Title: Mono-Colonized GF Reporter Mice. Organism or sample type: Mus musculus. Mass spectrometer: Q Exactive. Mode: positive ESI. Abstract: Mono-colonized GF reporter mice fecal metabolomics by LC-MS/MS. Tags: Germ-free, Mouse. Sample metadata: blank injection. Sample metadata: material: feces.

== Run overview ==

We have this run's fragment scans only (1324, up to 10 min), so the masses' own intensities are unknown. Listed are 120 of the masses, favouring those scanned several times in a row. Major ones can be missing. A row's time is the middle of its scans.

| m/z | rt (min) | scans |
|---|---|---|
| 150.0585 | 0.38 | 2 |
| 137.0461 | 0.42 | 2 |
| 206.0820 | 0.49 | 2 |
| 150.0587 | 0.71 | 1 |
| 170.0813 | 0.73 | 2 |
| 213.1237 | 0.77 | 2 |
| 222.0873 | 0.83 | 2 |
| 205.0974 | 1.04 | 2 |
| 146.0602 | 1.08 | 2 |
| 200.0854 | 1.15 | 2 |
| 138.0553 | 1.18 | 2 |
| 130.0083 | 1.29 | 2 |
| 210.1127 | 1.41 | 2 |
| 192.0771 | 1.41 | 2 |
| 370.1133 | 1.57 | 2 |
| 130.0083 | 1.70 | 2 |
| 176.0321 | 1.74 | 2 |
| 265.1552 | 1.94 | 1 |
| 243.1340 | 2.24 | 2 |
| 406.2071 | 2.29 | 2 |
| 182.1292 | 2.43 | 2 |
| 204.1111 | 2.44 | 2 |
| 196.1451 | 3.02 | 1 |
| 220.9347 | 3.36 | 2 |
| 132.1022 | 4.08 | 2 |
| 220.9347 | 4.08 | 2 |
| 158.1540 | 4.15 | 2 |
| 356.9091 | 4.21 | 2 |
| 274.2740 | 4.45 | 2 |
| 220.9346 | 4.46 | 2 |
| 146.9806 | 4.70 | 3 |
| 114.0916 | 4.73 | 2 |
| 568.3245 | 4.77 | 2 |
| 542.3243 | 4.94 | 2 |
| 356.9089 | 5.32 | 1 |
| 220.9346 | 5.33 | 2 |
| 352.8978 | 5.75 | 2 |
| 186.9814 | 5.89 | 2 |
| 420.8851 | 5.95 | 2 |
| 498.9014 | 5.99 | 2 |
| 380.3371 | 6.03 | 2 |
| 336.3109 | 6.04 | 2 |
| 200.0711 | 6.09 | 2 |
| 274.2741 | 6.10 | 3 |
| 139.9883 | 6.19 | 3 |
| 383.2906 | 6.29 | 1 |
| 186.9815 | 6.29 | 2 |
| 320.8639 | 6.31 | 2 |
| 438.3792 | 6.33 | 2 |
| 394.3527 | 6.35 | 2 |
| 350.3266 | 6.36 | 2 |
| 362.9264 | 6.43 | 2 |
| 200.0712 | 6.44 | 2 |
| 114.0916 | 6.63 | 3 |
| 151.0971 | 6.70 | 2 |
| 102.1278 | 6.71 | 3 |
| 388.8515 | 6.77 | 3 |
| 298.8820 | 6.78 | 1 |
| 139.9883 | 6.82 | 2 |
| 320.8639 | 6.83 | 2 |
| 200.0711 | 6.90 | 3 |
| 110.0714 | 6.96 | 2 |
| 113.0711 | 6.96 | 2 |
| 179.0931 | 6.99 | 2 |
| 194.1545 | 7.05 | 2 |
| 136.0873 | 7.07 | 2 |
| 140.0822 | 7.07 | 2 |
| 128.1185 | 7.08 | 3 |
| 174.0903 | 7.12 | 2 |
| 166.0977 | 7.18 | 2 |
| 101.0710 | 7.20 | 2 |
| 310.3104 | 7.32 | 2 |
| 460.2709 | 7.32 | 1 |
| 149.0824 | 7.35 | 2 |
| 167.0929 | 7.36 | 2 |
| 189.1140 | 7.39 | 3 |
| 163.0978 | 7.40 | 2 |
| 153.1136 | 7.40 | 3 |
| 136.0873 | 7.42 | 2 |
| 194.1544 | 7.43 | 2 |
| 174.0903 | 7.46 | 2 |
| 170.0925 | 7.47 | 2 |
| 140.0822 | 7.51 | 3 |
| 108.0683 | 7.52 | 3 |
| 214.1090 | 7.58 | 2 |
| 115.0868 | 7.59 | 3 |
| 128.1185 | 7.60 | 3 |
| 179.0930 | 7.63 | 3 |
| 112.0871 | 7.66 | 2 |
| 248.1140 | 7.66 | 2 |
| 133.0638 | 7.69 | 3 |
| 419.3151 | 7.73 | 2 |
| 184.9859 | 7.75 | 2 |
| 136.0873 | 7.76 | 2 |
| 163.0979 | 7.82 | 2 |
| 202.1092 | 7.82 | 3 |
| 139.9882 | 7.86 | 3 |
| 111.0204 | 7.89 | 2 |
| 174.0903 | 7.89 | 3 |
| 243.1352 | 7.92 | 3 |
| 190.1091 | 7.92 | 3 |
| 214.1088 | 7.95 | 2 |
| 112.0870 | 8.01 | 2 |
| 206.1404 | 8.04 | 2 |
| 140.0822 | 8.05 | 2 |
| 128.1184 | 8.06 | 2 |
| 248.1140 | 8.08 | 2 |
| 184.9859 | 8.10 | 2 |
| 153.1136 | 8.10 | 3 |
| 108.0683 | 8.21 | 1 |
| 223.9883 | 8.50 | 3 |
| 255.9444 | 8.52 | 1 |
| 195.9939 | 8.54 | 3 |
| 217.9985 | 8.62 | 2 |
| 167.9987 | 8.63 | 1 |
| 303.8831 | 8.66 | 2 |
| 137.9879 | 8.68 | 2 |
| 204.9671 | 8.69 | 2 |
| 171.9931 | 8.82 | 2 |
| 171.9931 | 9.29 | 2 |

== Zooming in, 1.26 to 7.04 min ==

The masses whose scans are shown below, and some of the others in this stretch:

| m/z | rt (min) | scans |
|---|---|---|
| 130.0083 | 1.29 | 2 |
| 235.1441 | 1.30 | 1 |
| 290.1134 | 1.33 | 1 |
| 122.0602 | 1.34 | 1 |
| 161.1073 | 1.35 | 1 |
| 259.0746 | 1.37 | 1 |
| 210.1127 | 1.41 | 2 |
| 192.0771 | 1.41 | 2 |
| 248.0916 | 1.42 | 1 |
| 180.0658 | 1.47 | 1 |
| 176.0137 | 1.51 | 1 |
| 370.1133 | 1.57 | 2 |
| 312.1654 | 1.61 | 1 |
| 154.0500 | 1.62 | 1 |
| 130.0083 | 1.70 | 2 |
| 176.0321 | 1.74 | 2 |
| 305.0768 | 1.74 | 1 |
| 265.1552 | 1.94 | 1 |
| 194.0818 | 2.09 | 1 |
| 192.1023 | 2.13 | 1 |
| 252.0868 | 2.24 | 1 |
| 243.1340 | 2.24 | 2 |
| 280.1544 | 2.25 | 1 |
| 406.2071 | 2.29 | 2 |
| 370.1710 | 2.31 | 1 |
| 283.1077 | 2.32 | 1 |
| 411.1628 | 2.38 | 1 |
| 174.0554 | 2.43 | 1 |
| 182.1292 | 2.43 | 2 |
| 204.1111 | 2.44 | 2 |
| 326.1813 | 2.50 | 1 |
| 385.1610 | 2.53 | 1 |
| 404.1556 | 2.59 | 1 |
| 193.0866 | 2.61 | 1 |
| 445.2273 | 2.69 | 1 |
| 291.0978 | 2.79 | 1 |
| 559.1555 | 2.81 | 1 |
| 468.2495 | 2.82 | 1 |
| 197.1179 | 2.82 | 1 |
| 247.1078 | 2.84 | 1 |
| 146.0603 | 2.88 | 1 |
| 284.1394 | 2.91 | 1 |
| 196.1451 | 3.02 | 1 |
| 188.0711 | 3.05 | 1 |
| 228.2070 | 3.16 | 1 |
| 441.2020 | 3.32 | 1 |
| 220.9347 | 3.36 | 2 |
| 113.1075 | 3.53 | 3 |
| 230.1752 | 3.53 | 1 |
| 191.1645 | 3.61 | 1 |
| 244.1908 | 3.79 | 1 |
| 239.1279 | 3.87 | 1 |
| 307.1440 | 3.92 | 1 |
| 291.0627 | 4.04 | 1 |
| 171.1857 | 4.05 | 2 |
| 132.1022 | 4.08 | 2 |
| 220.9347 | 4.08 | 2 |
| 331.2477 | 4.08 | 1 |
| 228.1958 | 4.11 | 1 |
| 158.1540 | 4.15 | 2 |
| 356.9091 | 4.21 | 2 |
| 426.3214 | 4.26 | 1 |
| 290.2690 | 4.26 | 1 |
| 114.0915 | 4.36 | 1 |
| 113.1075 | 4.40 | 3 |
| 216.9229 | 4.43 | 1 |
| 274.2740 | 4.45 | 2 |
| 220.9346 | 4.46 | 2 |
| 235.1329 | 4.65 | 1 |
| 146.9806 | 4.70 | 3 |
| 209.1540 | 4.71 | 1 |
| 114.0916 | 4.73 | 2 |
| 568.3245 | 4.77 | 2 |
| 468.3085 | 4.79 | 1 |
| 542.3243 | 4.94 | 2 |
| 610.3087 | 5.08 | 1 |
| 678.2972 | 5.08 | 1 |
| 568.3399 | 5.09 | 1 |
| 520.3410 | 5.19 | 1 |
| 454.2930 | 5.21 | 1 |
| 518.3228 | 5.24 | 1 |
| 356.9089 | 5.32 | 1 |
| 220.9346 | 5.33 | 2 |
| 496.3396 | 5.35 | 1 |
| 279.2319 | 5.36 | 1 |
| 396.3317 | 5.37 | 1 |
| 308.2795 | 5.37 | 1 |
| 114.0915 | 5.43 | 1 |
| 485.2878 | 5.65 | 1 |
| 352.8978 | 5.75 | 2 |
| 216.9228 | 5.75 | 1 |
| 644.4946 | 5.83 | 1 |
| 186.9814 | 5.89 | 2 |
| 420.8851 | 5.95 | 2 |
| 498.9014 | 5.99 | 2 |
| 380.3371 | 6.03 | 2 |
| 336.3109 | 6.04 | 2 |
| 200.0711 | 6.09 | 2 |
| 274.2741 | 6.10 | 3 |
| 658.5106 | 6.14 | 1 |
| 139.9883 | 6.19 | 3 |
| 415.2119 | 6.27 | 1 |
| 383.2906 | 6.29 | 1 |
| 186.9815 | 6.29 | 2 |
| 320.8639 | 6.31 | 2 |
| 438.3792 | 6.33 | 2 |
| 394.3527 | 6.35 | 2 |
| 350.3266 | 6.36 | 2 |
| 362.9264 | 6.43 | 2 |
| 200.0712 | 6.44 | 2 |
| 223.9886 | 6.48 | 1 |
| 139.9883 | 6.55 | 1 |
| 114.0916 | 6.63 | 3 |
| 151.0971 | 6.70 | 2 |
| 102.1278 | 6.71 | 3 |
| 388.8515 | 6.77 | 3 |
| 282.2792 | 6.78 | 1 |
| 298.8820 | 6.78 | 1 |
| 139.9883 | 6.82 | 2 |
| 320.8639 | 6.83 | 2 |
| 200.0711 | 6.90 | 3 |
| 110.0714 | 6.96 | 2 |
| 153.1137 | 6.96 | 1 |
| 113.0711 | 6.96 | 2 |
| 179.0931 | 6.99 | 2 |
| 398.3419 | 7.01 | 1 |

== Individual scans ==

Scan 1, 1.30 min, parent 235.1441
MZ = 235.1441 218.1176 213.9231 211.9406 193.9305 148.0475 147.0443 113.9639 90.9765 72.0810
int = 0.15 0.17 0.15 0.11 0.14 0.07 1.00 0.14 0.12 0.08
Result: Tentative composition C13H19N2O2+. This ion alone may not settle the call. (p = 0.73).
Assigned peaks:
72.0810 C4H10N+
147.0443 C9H7O2+
218.1176 C13H16NO2+
235.1441 precursor

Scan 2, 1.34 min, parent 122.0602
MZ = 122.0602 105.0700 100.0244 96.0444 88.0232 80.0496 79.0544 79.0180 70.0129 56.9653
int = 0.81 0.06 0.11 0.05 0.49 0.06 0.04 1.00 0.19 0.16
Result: Composition C7H8NO+; not identified further. (p = 1.00). Likely class: Benzene and substituted derivatives.
Assigned peaks:
79.0180 C5H3O+
79.0544 C6H7+
80.0496 C5H6N+
96.0444 C5H6NO+
122.0602 precursor

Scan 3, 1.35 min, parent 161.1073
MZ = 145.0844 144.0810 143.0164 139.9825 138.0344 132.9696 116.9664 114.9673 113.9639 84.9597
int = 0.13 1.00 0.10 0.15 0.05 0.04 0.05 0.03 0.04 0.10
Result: Likely formula C10H12N2 ([M+H]+, ion C10H13N2+). (p = 0.96). Likely class: Indoles and derivatives.
Structure candidates for C10H12N2 [M+H]+, most likely first:
0.37 Tryptamine, NCCc1c[nH]c2ccccc12
0.03 1-(1H-indol-3-yl)ethanamine, CC(N)c1c[nH]c2ccccc12
0.60 not listed
Assigned peaks:
144.0810 C10H10N+

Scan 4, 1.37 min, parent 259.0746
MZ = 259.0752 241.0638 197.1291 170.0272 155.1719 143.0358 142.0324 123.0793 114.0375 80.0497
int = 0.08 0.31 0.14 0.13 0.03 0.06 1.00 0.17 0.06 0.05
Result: Likely formula C10H14N2O4S ([M+H]+, ion C10H15N2O4S+). (p = 0.95). Likely class: Carboxylic acids and derivatives.
Assigned peaks:
80.0497 C5H6N+
114.0375 C5H8NS+
142.0324 C6H8NOS+
170.0272 C7H8NO2S+
241.0638 C10H13N2O3S+
259.0752 precursor

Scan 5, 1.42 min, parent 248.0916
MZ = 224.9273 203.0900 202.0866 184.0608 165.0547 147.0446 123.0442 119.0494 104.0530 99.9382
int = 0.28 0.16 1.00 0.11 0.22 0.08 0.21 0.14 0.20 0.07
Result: Likely formula C13H13NO4 ([M+H]+, ion C13H14NO4+). (p = 0.95).
Structure candidates for C13H13NO4 [M+H]+, most likely first:
0.40 2-(but-2-ynoylamino)-3-(4-hydroxyphenyl)propanoic acid, CC#CC(=O)NC(Cc1ccc(O)cc1)C(=O)O
0.60 not listed
Assigned peaks:
119.0494 C8H7O+
123.0442 C7H7O2+
147.0446 C9H7O2+
165.0547 C9H9O3+
184.0608 C8H10NO4+
202.0866 C12H12NO2+

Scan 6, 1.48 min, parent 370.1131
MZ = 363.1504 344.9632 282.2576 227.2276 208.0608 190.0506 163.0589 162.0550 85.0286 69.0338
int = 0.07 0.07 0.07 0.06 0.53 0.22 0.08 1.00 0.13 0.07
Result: Likely formula C16H19NO9 ([M+H]+, ion C16H20NO9+). This scan alone may not settle the call. (p = 0.93).
Structure candidates for C16H19NO9 [M+H]+, most likely first:
0.13 7-hydroxy-2-oxindole-3-acetic acid beta-glucoside, O=C(O)CC1C(=O)Nc2c(OC3OC(CO)C(O)C(O)C3O)cccc21
0.87 not listed
Assigned peaks:
69.0338 C4H5O+
85.0286 C4H5O2+
162.0550 C9H8NO2+
190.0506 C10H8NO3+
208.0608 C10H10NO4+

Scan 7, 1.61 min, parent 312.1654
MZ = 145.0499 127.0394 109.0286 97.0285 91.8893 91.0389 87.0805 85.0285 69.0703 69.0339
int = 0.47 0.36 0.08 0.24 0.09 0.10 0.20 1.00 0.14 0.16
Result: Likely formula C12H22O8 ([M+NH4]+, ion C12H26NO8+). (p = 0.96).
Assigned peaks:
69.0339 C4H5O+
69.0703 C5H9+
85.0285 C4H5O2+
87.0805 C5H11O+
91.0389 C3H7O3+
97.0285 C5H5O2+
109.0286 C6H5O2+
127.0394 C6H7O3+
145.0499 C6H9O4+

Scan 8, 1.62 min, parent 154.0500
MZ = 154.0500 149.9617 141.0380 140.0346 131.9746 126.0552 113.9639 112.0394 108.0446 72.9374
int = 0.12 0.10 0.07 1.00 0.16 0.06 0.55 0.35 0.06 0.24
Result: Likely formula C7H7NO3 ([M+H]+, ion C7H8NO3+). (p = 0.94).
Structure candidates for C7H7NO3 [M+H]+, most likely first:
0.07 methyl 5-hydroxypyridine-2-carboxylate, COC(=O)c1ccc(O)cn1
0.05 methyl 3-hydroxypyridine-2-carboxylate, COC(=O)c1ncccc1O
0.88 not listed
Assigned peaks:
108.0446 C6H6NO+
112.0394 C5H6NO2+
126.0552 C6H8NO2+
140.0346 C6H6NO3+
154.0500 precursor

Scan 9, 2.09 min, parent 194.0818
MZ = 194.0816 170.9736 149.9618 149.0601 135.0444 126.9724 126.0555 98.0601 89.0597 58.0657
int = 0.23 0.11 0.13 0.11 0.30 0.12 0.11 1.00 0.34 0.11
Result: Tentatively 1-[2-(furan-2-yl)-2-oxoethyl]pyrrolidin-2-one, O=C(CN1CCCC1=O)c1ccco1 (C10H11NO3, [M+H]+). (p = 0.60).
Structure candidates for C10H11NO3 [M+H]+, most likely first:
0.60 1-[2-(furan-2-yl)-2-oxoethyl]pyrrolidin-2-one, O=C(CN1CCCC1=O)c1ccco1
0.40 not listed
Assigned peaks:
58.0657 C3H8N+
89.0597 C4H9O2+
98.0601 C5H8NO+
126.0555 C6H8NO2+
135.0444 C8H7O2+
149.0601 C9H9O2+
194.0816 precursor

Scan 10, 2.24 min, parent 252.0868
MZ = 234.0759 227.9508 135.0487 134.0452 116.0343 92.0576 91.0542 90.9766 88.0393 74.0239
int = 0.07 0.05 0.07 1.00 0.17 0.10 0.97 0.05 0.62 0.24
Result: Level 2: Phenylacetylaspartic acid | C12H13NO5 | [M+H]+ | O=C(O)CC(NC(=O)Cc1ccccc1)C(=O)O. Class: Carboxylic acids and derivatives.
Assigned peaks:
74.0239 C2H4NO2+
88.0393 C3H6NO2+
91.0542 C7H7+ benzyl/tropylium
116.0343 C4H6NO3+
134.0452 C4H8NO4+ (*NC(CC(=O)O)C(=O)O)
234.0759 C12H12NO4+

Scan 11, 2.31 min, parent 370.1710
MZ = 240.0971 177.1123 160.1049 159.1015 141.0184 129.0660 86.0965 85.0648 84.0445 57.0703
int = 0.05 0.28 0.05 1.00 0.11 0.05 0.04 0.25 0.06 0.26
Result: Likely formula C14H24O10 ([M+NH4]+, ion C14H28NO10+). (p = 0.96).
Assigned peaks:
57.0703 C4H9+
85.0648 C5H9O+
141.0184 C6H5O4+
159.1015 C8H15O3+
177.1123 C8H17O4+

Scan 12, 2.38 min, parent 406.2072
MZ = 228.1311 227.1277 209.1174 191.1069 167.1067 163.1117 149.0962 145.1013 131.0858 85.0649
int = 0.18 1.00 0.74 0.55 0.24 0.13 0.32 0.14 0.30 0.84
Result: C18H28O9, [M+NH4]+: 12:4+3O fatty acyl hexoside or an isomer (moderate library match). C(CC=CCC1C(=O)CCC1CC(=O)O)OC1OC(CO)C(O)C(O)C1O. (Lipids and lipid-like molecules > Fatty Acyls).
Assigned peaks:
85.0649 C5H9O+
131.0858 C10H11+
145.1013 C11H13+
149.0962 C10H13O+
163.1117 C11H15O+
167.1067 C10H15O2+
191.1069 C12H15O2+
209.1174 C12H17O3+
227.1277 C12H19O4+

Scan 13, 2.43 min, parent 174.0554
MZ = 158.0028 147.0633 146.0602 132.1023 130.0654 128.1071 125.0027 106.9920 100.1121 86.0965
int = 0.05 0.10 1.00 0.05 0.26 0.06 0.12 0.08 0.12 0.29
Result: Likely formula C10H7NO2 ([M+H]+, ion C10H8NO2+). (p = 0.92).
Structure candidates for C10H7NO2 [M+H]+, most likely first:
0.40 2-quinolinecarboxylic acid, O=C(O)c1ccc2ccccc2n1
0.60 not listed
Assigned peaks:
130.0654 C9H8N+
146.0602 C9H8NO+

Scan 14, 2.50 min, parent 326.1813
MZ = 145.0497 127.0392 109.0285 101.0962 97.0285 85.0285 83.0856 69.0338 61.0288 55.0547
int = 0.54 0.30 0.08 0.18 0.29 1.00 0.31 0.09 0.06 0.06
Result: Likely formula C13H24O8 ([M+NH4]+, ion C13H28NO8+). (p = 0.97). Likely class: Fatty Acyls.
Assigned peaks:
55.0547 C4H7+
61.0288 C2H5O2+
69.0338 C4H5O+
83.0856 C6H11+
85.0285 C4H5O2+
97.0285 C5H5O2+
101.0962 C6H13O+
109.0285 C6H5O2+
127.0392 C6H7O3+
145.0497 C6H9O4+

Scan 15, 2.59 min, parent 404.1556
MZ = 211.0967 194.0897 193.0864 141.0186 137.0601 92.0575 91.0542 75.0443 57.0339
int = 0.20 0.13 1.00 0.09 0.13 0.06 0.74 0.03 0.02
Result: Likely formula C17H22O10 ([M+NH4]+, ion C17H26NO10+). (p = 0.99). Likely class: Organooxygen compounds.
Structure candidates for C17H22O10 [M+NH4]+, most likely first:
0.07 O=C(Cc1ccccc1)OCC(CO)OC1OC(C(=O)O)C(O)C(O)C1O (in silico)
0.04 O=C(Cc1ccccc1)OCC(O)COC1OC(C(=O)O)C(O)C(O)C1O (in silico)
0.89 not listed
Assigned peaks:
91.0542 C7H7+
137.0601 C8H9O2+
141.0186 C6H5O4+
193.0864 C11H13O3+
211.0967 C11H15O4+

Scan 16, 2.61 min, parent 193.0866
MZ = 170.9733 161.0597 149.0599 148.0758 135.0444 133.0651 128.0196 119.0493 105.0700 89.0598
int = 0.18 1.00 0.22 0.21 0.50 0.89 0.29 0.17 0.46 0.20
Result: Composition C11H13O3+; not identified further. (p = 1.00).
Assigned peaks:
105.0700 C8H9+
119.0493 C8H7O+
133.0651 C9H9O+
135.0444 C8H7O2+
149.0599 C9H9O2+
161.0597 C10H9O2+

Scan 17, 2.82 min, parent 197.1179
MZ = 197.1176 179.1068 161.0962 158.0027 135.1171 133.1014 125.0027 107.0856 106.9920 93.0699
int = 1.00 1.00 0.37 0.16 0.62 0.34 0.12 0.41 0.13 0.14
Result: Level 3: C11H16O3 | [M+H]+ | Loliolide or isomer | CC1(C)CC(O)CC2(C)OC(=O)C=C12. Class: Organoheterocyclic compounds > Benzofurans.
Assigned peaks:
93.0699 C7H9+
107.0856 C8H11+
133.1014 C10H13+
135.1171 C10H15+
161.0962 C11H13O+
179.1068 C11H15O2+
197.1176 precursor

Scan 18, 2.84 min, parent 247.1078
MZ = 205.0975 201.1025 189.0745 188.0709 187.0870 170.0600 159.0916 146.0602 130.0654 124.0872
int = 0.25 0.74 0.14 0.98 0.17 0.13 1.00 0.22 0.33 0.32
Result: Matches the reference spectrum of N-Acetyltryptophan. Formula C13H14N2O3, ion [M+H]+, structure CC(=O)NC(Cc1c[nH]c2ccccc12)C(=O)O. (Organic acids and derivatives > Carboxylic acids and derivatives).
Assigned peaks:
130.0654 C9H8N+ indolylmethyl (quinolinium)
146.0602 C9H8NO+
159.0916 C10H11N2+ tryptophan immonium
170.0600 C11H8NO+
187.0870 C11H11N2O+
188.0709 C11H10NO2+ (*C(Cc1c[nH]c2ccccc12)C(=O)O)
201.1025 C12H13N2O+
205.0975 C11H13N2O2+

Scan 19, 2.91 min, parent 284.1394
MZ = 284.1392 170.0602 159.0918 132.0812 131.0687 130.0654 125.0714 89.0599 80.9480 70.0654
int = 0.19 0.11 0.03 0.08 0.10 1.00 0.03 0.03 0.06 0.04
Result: cyclo(L-Trp-L-Pro), C16H17N3O2, [M+H]+, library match (level 2). SMILES C1(=O)C(Cc2c[nH]c3ccccc23)NC(=O)C2CCCN12. Compound class: Carboxylic acids and derivatives.
Assigned peaks:
125.0714 C6H9N2O+
130.0654 C9H8N+ indolylmethyl (quinolinium)
132.0812 C9H10N+ (*Cc1c[nH]c2ccccc12)
159.0918 C10H11N2+ tryptophan immonium
170.0602 C11H8NO+
284.1392 precursor

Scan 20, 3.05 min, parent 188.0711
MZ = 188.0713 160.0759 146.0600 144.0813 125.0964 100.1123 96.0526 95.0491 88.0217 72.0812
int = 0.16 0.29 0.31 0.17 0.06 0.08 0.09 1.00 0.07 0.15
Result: Tentative composition C11H10NO2+. (p = 0.89).
Assigned peaks:
95.0491 C6H7O+
144.0813 C10H10N+
146.0600 C9H8NO+
160.0759 C10H10NO+
188.0713 precursor

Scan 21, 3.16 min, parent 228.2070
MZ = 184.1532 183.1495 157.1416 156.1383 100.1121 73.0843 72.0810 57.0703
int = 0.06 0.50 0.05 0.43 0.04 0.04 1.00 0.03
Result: Composition C12H26N3O+; not identified further. (p = 0.92).
Assigned peaks:
72.0810 C4H10N+
100.1121 C6H14N+
156.1383 C9H18NO+
183.1495 C10H19N2O+

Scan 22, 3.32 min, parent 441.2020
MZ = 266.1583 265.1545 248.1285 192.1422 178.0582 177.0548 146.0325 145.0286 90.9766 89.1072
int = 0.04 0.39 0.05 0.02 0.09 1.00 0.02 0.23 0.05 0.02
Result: Tentative: Diferuloyl putrescine (C24H28N2O6, [M+H]+), COc1cc(C=CC(=O)NCCCCNC(=O)C=Cc2ccc(O)c(OC)c2)ccc1O, or a close isomer. Class: Phenols.
Assigned peaks:
145.0286 C9H5O2+
177.0548 C10H9O3+
248.1285 C14H18NO3+
265.1545 C14H21N2O3+

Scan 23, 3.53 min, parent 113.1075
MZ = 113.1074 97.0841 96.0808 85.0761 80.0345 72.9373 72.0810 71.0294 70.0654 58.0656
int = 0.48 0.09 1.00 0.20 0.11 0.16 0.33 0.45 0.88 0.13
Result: Composition C6H13N2+; not identified further. (p = 1.00).
Assigned peaks:
58.0656 C3H8N+
70.0654 C4H8N+
72.0810 C4H10N+
85.0761 C4H9N2+
96.0808 C6H10N+
113.1074 precursor

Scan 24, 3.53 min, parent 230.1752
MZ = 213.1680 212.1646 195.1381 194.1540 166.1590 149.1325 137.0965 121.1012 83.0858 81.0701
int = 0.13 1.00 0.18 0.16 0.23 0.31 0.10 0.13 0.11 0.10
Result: Composition C12H24NO3+; not identified further. (p = 1.00).
Assigned peaks:
81.0701 C6H9+
83.0858 C6H11+
121.1012 C9H13+
137.0965 C9H13O+
149.1325 C11H17+
166.1590 C11H20N+
194.1540 C12H20NO+
195.1381 C12H19O2+
212.1646 C12H22NO2+

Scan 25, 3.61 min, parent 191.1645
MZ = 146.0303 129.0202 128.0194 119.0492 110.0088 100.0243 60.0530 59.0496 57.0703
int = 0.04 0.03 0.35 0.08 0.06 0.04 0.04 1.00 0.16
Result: Likely formula C10H22O3 ([M+H]+, ion C10H23O3+). (p = 0.91). Likely class: Organooxygen compounds.
Structure candidates for C10H22O3 [M+H]+, most likely first:
0.27 1-(1-butoxypropan-2-yloxy)propan-2-ol, CCCCOCC(C)OCC(C)O
0.05 2-(2-butoxypropoxy)propan-1-ol, CCCCOC(C)COC(C)CO
0.03 3-(3-butoxypropoxy)propan-1-ol, CCCCOCCCOCCCO (in silico)
0.03 1-(2-butoxypropoxy)propan-2-ol, CCCCOC(C)COCC(C)O
0.62 not listed
Assigned peaks:
57.0703 C4H9+
59.0496 C3H7O+

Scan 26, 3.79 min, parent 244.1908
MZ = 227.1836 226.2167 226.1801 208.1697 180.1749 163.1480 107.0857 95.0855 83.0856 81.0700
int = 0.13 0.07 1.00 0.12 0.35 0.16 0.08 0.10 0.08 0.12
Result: Likely formula C13H25NO3 ([M+H]+, ion C13H26NO3+). (p = 0.98). Likely class: Fatty Acyls.
Structure candidates for C13H25NO3 [M+H]+, most likely first:
0.21 13-amino-13-oxotridecanoic acid, NC(=O)CCCCCCCCCCCC(=O)O (in silico)
0.79 not listed
Assigned peaks:
81.0700 C6H9+
83.0856 C6H11+
95.0855 C7H11+
107.0857 C8H11+
163.1480 C12H19+
180.1749 C12H22N+
208.1697 C13H22NO+
226.1801 C13H24NO2+

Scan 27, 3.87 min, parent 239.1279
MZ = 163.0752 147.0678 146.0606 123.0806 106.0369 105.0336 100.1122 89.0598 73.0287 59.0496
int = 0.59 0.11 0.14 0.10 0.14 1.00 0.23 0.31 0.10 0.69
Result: Likely formula C13H18O4 ([M+H]+, ion C13H19O4+). (p = 0.94). Likely class: Benzene and substituted derivatives.
Structure candidates for C13H18O4 [M+H]+, most likely first:
0.05 1-(1-hydroxypropan-2-yloxy)propan-2-yl benzoate, CC(CO)OCC(C)OC(=O)c1ccccc1
0.04 3-(3-hydroxypropoxy)propyl benzoate, O=C(OCCCOCCCO)c1ccccc1
0.03 1-(2-hydroxypropoxy)propan-2-yl benzoate, CC(O)COCC(C)OC(=O)c1ccccc1
0.88 not listed
Assigned peaks:
59.0496 C3H7O+
73.0287 C3H5O2+
89.0598 C4H9O2+
105.0336 C7H5O+
123.0806 C8H11O+
163.0752 C10H11O2+

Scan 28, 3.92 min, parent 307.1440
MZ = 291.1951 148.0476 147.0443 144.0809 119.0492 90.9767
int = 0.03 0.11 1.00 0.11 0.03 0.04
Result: Tentatively O=C(C=Cc1ccc(O)cc1)NCCc1c[nH]c2ccccc12 (C19H18N2O2, [M+H]+). (p = 0.56). Likely class: Indoles and derivatives.
Structure candidates for C19H18N2O2 [M+H]+, most likely first:
0.56 O=C(C=Cc1ccc(O)cc1)NCCc1c[nH]c2ccccc12
0.03 O=C(C=Cc1ccc(O)cc1)NCCc1cc2ccccc2[nH]1
0.41 not listed
Assigned peaks:
144.0809 C10H10N+
147.0443 C9H7O2+

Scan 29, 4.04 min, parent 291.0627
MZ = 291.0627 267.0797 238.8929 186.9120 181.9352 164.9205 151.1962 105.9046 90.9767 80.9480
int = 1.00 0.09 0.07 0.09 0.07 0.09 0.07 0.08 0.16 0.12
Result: Reads as inorganic or metal-containing ion. (p = 0.65)

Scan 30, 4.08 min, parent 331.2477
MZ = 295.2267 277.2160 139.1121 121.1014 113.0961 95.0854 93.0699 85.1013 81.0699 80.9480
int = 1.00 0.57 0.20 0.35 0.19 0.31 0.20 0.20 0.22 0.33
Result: Likely formula C18H34O5 ([M+H]+, ion C18H35O5+). (p = 0.95).
Assigned peaks:
81.0699 C6H9+
85.1013 C6H13+
93.0699 C7H9+
95.0854 C7H11+
113.0961 C7H13O+
121.1014 C9H13+
139.1121 C9H15O+
277.2160 C18H29O2+
295.2267 C18H31O3+

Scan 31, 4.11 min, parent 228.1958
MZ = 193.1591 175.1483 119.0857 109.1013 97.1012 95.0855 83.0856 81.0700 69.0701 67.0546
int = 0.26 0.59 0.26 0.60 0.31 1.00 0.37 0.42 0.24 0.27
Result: Composition C13H26NO2+; not identified further. (p = 1.00). Likely class: Fatty Acyls.
Assigned peaks:
67.0546 C5H7+
69.0701 C5H9+
81.0700 C6H9+
83.0856 C6H11+
95.0855 C7H11+
97.1012 C7H13+
109.1013 C8H13+
119.0857 C9H11+
175.1483 C13H19+
193.1591 C13H21O+

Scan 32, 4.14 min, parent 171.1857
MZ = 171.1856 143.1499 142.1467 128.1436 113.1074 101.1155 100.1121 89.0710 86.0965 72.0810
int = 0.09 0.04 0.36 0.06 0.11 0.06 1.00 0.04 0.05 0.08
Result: Likely formula C10H22N2 ([M+H]+, ion C10H23N2+). (p = 0.89).
Structure candidates for C10H22N2 [M+H]+, most likely first:
0.17 N,N,N',N'-tetraethylethene-1,2-diamine, CCN(C=CN(CC)CC)CC
0.83 not listed
Assigned peaks:
72.0810 C4H10N+
86.0965 C5H12N+
100.1121 C6H14N+
113.1074 C6H13N2+
128.1436 C8H18N+
171.1856 precursor

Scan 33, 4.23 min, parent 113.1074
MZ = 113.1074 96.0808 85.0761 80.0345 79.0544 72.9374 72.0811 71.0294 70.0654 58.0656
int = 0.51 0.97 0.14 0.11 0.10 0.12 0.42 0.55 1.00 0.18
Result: Composition C6H13N2+; not identified further. (p = 1.00).
Assigned peaks:
58.0656 C3H8N+
70.0654 C4H8N+
72.0811 C4H10N+
85.0761 C4H9N2+
96.0808 C6H10N+
113.1074 precursor

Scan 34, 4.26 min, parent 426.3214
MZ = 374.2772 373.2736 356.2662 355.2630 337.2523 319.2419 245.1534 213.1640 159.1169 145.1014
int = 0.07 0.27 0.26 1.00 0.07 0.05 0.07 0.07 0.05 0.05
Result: Level 2: cholic acid | C24H40O5 | [M+NH4]+ | C(CC(C)C1CCC2C3C(O)CC4CC(O)CCC4(C)C3CC(O)C12C)C(=O)O. Compound class: Lipids and lipid-like molecules > Steroids and steroid derivatives.
Assigned peaks:
145.1014 C11H13+
159.1169 C12H15+
213.1640 C16H21+
337.2523 C24H33O+
355.2630 C24H35O2+
373.2736 C24H37O3+

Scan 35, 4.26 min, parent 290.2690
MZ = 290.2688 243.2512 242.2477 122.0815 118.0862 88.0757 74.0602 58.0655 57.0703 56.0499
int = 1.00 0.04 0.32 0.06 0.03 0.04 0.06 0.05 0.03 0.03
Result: Composition C16H36NO3+; not identified further. (p = 0.99). Likely class: Organonitrogen compounds.
Assigned peaks:
56.0499 C3H6N+
57.0703 C4H9+
58.0655 C3H8N+
74.0602 C3H8NO+
88.0757 C4H10NO+
118.0862 C5H12NO2+
122.0815 C4H12NO3+
242.2477 C15H32NO+
290.2688 precursor

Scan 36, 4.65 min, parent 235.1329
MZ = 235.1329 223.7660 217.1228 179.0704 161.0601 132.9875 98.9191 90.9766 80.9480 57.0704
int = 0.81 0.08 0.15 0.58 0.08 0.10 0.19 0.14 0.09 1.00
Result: Likely formula C14H18O3 ([M+H]+, ion C14H19O3+). (p = 0.92).
Structure candidates for C14H18O3 [M+H]+, most likely first:
0.09 7-tert-butyl-5,8-dihydroxy-3,4-dihydro-2H-naphthalen-1-one, CC(C)(C)c1cc(O)c2c(c1O)C(=O)CCC2
0.04 1-(3-acetyl-5-tert-butyl-2-hydroxyphenyl)ethanone, CC(=O)c1cc(C(C)(C)C)cc(C(C)=O)c1O
0.04 CC(C)(C)c1cc(C(=O)O)c(O)c2c1CCC2
0.83 not listed
Assigned peaks:
57.0704 C4H9+
161.0601 C10H9O2+
179.0704 C10H11O3+
217.1228 C14H17O2+
235.1329 precursor

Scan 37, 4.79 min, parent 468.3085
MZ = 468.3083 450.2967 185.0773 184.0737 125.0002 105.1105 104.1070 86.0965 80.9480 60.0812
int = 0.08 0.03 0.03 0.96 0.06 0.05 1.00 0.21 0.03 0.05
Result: Level 3: LPC 14:0 | C22H46NO7P | [M+H]+.
Assigned peaks:
60.0812 C3H10N+
86.0965 C5H12N+
104.1070 C5H14NO+
125.0002 C2H6O4P+
184.0737 C5H15NO4P+
468.3083 precursor

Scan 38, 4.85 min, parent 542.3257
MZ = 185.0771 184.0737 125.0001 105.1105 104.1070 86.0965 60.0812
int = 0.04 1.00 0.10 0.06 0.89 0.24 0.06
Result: Lipid: LPC 20:5 (C28H48NO7P, [M+H]+).
Assigned peaks:
60.0812 C3H10N+
86.0965 C5H12N+
104.1070 C5H14NO+
125.0001 C2H6O4P+
184.0737 C5H15NO4P+

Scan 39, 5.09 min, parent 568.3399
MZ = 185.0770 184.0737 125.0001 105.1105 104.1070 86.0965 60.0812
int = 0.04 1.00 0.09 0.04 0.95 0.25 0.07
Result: Lipid: LPC 22:6 (C30H50NO7P, [M+H]+).
Assigned peaks:
60.0812 C3H10N+
86.0965 C5H12N+
104.1070 C5H14NO+
125.0001 C2H6O4P+
184.0737 C5H15NO4P+

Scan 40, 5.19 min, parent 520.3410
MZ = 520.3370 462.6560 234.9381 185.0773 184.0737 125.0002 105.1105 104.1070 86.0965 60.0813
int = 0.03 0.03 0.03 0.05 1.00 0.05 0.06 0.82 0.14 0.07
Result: Level 3: LPC 18:2 | C26H50NO7P | [M+H]+. The chain is known only by its carbons and double bonds.
Assigned peaks:
60.0813 C3H10N+
86.0965 C5H12N+
104.1070 C5H14NO+
125.0002 C2H6O4P+
184.0737 C5H15NO4P+
520.3370 precursor

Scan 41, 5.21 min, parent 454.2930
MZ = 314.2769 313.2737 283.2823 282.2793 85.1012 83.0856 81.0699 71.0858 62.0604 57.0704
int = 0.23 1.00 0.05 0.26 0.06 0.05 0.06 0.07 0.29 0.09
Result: [M+H]+ of LPE 16:0, C21H44NO7P (rule-based lipid annotation). The spectrum gives chain length, not branching or attachment site.
Assigned peaks:
57.0704 C4H9+
62.0604 C2H8NO+
71.0858 C5H11+
81.0699 C6H9+
83.0856 C6H11+
85.1012 C6H13+
282.2793 C18H36NO+
313.2737 C19H37O3+

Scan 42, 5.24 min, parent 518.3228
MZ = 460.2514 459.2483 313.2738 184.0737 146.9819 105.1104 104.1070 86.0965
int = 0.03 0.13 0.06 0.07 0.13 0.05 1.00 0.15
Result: LPC 16:0, C24H50NO7P, [M+Na]+ (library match). Class: lysophosphatidylcholine.
Assigned peaks:
86.0965 C5H12N+
104.1070 C5H14NO+
146.9819 C2H5NaO4P+
313.2738 C19H37O3+
459.2483 C21H41NaO7P+

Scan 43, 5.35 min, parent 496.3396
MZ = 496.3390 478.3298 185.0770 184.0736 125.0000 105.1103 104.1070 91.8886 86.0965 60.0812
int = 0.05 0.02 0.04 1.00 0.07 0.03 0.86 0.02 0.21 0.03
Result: [M+H]+ of LPC 16:0, C24H50NO7P (rule-based lipid annotation). The spectrum gives chain length, not branching or attachment site.
Assigned peaks:
86.0965 C5H12N+
104.1070 C5H14NO+
125.0000 C2H6O4P+
184.0736 C5H15NO4P+
496.3390 precursor

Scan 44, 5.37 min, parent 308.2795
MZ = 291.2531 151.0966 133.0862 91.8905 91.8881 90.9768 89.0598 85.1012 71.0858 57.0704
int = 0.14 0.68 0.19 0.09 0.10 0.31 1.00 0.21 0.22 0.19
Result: Likely formula C16H34O4 ([M+NH4]+, ion C16H38NO4+). (p = 0.98). Likely class: Organooxygen compounds.
Structure candidates for C16H34O4 [M+NH4]+, most likely first:
0.49 2-[2-(2-decoxyethoxy)ethoxy]ethanol, CCCCCCCCCCOCCOCCOCCO
0.14 2-[2-[2-(8-methylnonoxy)ethoxy]ethoxy]ethanol, CC(C)CCCCCCCOCCOCCOCCO
0.06 2-[2-[2-(3-methylnonoxy)ethoxy]ethoxy]ethanol, CCCCCCC(C)CCOCCOCCOCCO
0.04 2-[2-[2-(7-methylnonoxy)ethoxy]ethoxy]ethanol, CCC(C)CCCCCCOCCOCCOCCO
0.27 not listed
Assigned peaks:
57.0704 C4H9+
71.0858 C5H11+
85.1012 C6H13+
151.0966 C6H15O4+
291.2531 C16H35O4+

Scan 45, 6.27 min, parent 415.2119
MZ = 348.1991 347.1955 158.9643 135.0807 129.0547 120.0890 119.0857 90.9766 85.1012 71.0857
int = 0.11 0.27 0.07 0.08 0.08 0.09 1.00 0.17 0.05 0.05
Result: Composition C24H31O6+; not identified further. (p = 0.96).
Structure candidates for C24H30O6 [M+H]+, most likely first:
0.10 Austinoneol, C=C1C2(C)CC3=C(C)C4(C=CC(=O)OC4(C)C)CCC3(C)C1(C(=O)OC)C(=O)C2O
0.90 not listed
Assigned peaks:
71.0857 C5H11+
85.1012 C6H13+
119.0857 C9H11+
129.0547 C6H9O3+
135.0807 C9H11O+

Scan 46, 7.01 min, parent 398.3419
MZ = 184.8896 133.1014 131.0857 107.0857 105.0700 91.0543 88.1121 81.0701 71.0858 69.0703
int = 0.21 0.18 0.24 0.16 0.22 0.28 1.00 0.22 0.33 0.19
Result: [M+H]+ of C27H43NO. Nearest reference: *NCCCCC with * = one 22:6 acyl chain; the fit is partial.
Assigned peaks:
69.0703 C5H9+
71.0858 C5H11+
81.0701 C6H9+
88.1121 C5H14N+
91.0543 C7H7+
105.0700 C8H9+
107.0857 C8H11+
131.0857 C10H11+
133.1014 C10H13+

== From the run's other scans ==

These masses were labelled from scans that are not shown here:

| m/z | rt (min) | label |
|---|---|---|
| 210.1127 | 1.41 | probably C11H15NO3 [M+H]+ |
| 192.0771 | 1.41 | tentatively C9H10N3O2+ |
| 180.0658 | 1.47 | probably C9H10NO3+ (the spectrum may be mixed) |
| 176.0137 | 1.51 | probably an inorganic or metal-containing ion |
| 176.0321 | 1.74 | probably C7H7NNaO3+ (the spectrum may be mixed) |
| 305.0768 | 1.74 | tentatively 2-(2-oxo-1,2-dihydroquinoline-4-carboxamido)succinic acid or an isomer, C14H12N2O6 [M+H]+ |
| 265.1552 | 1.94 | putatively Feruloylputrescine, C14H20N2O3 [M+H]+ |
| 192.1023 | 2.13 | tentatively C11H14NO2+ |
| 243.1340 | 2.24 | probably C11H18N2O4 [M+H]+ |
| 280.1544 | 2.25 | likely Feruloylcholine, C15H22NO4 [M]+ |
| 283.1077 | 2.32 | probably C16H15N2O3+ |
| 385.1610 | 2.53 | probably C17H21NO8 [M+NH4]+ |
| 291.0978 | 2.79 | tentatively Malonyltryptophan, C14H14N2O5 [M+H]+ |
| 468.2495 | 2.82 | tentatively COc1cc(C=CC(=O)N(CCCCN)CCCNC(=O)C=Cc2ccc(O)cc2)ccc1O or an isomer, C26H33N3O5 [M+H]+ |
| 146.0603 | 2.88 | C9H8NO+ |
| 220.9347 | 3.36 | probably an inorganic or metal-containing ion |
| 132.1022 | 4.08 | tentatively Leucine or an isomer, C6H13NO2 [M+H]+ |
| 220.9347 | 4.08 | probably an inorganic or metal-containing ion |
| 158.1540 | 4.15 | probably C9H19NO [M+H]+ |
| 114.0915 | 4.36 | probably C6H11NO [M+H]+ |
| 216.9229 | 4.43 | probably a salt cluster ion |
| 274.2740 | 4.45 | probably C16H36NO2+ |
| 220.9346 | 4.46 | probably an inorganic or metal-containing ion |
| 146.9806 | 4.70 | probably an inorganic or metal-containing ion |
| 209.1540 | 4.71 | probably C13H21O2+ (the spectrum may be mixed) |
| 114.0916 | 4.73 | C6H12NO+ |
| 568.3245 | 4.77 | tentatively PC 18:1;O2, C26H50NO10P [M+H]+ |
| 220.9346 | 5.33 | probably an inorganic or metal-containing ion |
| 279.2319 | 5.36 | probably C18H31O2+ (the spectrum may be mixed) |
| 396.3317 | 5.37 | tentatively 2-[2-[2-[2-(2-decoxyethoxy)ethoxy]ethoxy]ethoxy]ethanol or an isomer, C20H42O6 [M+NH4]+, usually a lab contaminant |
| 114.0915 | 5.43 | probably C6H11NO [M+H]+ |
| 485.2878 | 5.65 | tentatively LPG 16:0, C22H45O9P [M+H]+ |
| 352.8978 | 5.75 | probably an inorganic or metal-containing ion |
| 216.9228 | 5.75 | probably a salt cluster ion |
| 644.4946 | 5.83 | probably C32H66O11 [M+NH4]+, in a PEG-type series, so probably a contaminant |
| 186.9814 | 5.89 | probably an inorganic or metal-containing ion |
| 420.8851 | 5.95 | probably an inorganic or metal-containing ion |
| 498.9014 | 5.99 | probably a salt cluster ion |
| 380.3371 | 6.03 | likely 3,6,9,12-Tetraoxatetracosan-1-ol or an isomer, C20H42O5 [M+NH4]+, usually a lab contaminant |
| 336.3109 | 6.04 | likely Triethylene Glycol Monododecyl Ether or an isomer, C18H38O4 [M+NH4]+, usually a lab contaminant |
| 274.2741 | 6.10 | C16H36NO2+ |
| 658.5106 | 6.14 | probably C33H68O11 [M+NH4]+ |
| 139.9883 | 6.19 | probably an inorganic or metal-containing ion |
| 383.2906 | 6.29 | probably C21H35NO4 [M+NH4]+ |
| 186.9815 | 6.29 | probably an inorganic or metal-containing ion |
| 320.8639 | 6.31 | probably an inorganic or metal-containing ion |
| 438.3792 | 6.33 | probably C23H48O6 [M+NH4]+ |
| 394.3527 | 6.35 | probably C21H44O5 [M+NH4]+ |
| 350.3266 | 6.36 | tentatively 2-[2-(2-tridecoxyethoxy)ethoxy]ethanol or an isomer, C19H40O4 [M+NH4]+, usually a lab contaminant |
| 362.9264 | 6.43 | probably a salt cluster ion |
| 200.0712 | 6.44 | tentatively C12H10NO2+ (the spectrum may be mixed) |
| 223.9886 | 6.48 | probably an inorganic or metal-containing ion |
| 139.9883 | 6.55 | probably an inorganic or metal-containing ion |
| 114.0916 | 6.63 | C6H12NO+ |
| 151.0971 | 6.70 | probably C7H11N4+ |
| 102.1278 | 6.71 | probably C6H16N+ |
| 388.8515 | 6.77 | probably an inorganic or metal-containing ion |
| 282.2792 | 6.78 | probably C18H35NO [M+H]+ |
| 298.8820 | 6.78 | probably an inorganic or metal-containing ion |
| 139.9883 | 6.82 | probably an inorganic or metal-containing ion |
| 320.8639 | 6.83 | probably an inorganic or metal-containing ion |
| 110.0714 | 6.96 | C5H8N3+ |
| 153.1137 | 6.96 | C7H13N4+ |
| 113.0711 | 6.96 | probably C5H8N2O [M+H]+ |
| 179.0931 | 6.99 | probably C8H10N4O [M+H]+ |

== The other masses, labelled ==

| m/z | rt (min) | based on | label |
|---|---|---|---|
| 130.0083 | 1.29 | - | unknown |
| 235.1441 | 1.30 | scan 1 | tentatively C13H19N2O2+ |
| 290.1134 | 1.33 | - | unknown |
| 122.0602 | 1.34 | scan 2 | C7H8NO+ |
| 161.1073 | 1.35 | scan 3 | probably C10H12N2 [M+H]+ |
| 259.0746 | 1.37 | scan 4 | probably C10H14N2O4S [M+H]+ |
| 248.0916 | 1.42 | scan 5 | probably C13H13NO4 [M+H]+ |
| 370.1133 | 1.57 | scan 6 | probably C16H19NO9 [M+H]+ |
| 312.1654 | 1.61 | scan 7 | probably C12H22O8 [M+NH4]+ |
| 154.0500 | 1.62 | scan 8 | probably C7H7NO3 [M+H]+ |
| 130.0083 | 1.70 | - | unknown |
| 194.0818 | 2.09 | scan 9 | tentatively 1-[2-(furan-2-yl)-2-oxoethyl]pyrrolidin-2-one, C10H11NO3 [M+H]+ |
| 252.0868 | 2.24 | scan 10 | putatively Phenylacetylaspartic acid, C12H13NO5 [M+H]+ |
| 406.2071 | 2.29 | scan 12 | tentatively 12:4+3O fatty acyl hexoside or an isomer, C18H28O9 [M+NH4]+ |
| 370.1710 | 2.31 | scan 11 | probably C14H24O10 [M+NH4]+ |
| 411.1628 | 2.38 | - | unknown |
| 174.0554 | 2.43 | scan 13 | probably C10H7NO2 [M+H]+ |
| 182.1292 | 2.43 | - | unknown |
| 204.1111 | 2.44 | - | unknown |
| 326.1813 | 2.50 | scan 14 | probably C13H24O8 [M+NH4]+ |
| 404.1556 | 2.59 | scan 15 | probably C17H22O10 [M+NH4]+ |
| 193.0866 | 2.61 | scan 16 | C11H13O3+ |
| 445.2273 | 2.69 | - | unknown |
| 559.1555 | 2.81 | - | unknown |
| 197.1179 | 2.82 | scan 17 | tentatively Loliolide or an isomer, C11H16O3 [M+H]+ |
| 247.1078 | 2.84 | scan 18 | putatively N-Acetyltryptophan, C13H14N2O3 [M+H]+ |
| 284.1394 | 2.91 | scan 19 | putatively cyclo(L-Trp-L-Pro), C16H17N3O2 [M+H]+ |
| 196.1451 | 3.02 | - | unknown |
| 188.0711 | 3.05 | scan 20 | tentatively C11H10NO2+ |
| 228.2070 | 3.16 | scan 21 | C12H26N3O+ |
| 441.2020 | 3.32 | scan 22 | tentatively Diferuloyl putrescine or an isomer, C24H28N2O6 [M+H]+ |
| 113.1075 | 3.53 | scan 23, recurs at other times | C6H13N2+ (perhaps background, or a peak's tail) |
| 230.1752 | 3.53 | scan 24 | C12H24NO3+ |
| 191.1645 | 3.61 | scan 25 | probably C10H22O3 [M+H]+ |
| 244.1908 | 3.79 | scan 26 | probably C13H25NO3 [M+H]+ |
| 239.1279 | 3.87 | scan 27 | probably C13H18O4 [M+H]+ |
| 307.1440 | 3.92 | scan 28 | tentatively O=C(C=Cc1ccc(O)cc1)NCCc1c[nH]c2ccccc12, C19H18N2O2 [M+H]+ |
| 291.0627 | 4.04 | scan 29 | probably an inorganic or metal-containing ion |
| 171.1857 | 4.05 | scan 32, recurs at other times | probably C10H22N2 [M+H]+ (perhaps background, or a peak's tail) |
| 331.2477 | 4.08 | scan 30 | probably C18H34O5 [M+H]+ |
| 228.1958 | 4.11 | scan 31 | C13H26NO2+ |
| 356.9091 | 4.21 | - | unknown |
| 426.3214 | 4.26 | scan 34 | putatively cholic acid, C24H40O5 [M+NH4]+ |
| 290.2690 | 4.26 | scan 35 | C16H36NO3+ |
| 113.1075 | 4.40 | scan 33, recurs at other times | C6H13N2+ (perhaps background, or a peak's tail) |
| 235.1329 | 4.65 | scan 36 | probably C14H18O3 [M+H]+ |
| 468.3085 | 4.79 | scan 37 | LPC 14:0, C22H46NO7P [M+H]+ |
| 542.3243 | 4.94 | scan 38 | LPC 20:5, C28H48NO7P [M+H]+ |
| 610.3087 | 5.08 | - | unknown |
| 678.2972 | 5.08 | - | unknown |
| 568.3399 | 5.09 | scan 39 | LPC 22:6, C30H50NO7P [M+H]+ |
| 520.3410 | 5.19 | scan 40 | LPC 18:2, C26H50NO7P [M+H]+ |
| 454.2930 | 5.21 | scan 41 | LPE 16:0, C21H44NO7P [M+H]+ |
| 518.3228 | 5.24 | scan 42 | putatively LPC 16:0, C24H50NO7P [M+Na]+ |
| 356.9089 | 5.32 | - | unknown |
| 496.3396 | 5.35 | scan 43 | LPC 16:0, C24H50NO7P [M+H]+ |
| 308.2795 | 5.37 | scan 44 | probably C16H34O4 [M+NH4]+ |
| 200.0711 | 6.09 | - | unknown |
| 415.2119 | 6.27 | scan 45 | C24H31O6+ |
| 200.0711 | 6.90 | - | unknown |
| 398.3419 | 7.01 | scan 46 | probably C27H43NO [M+H]+ |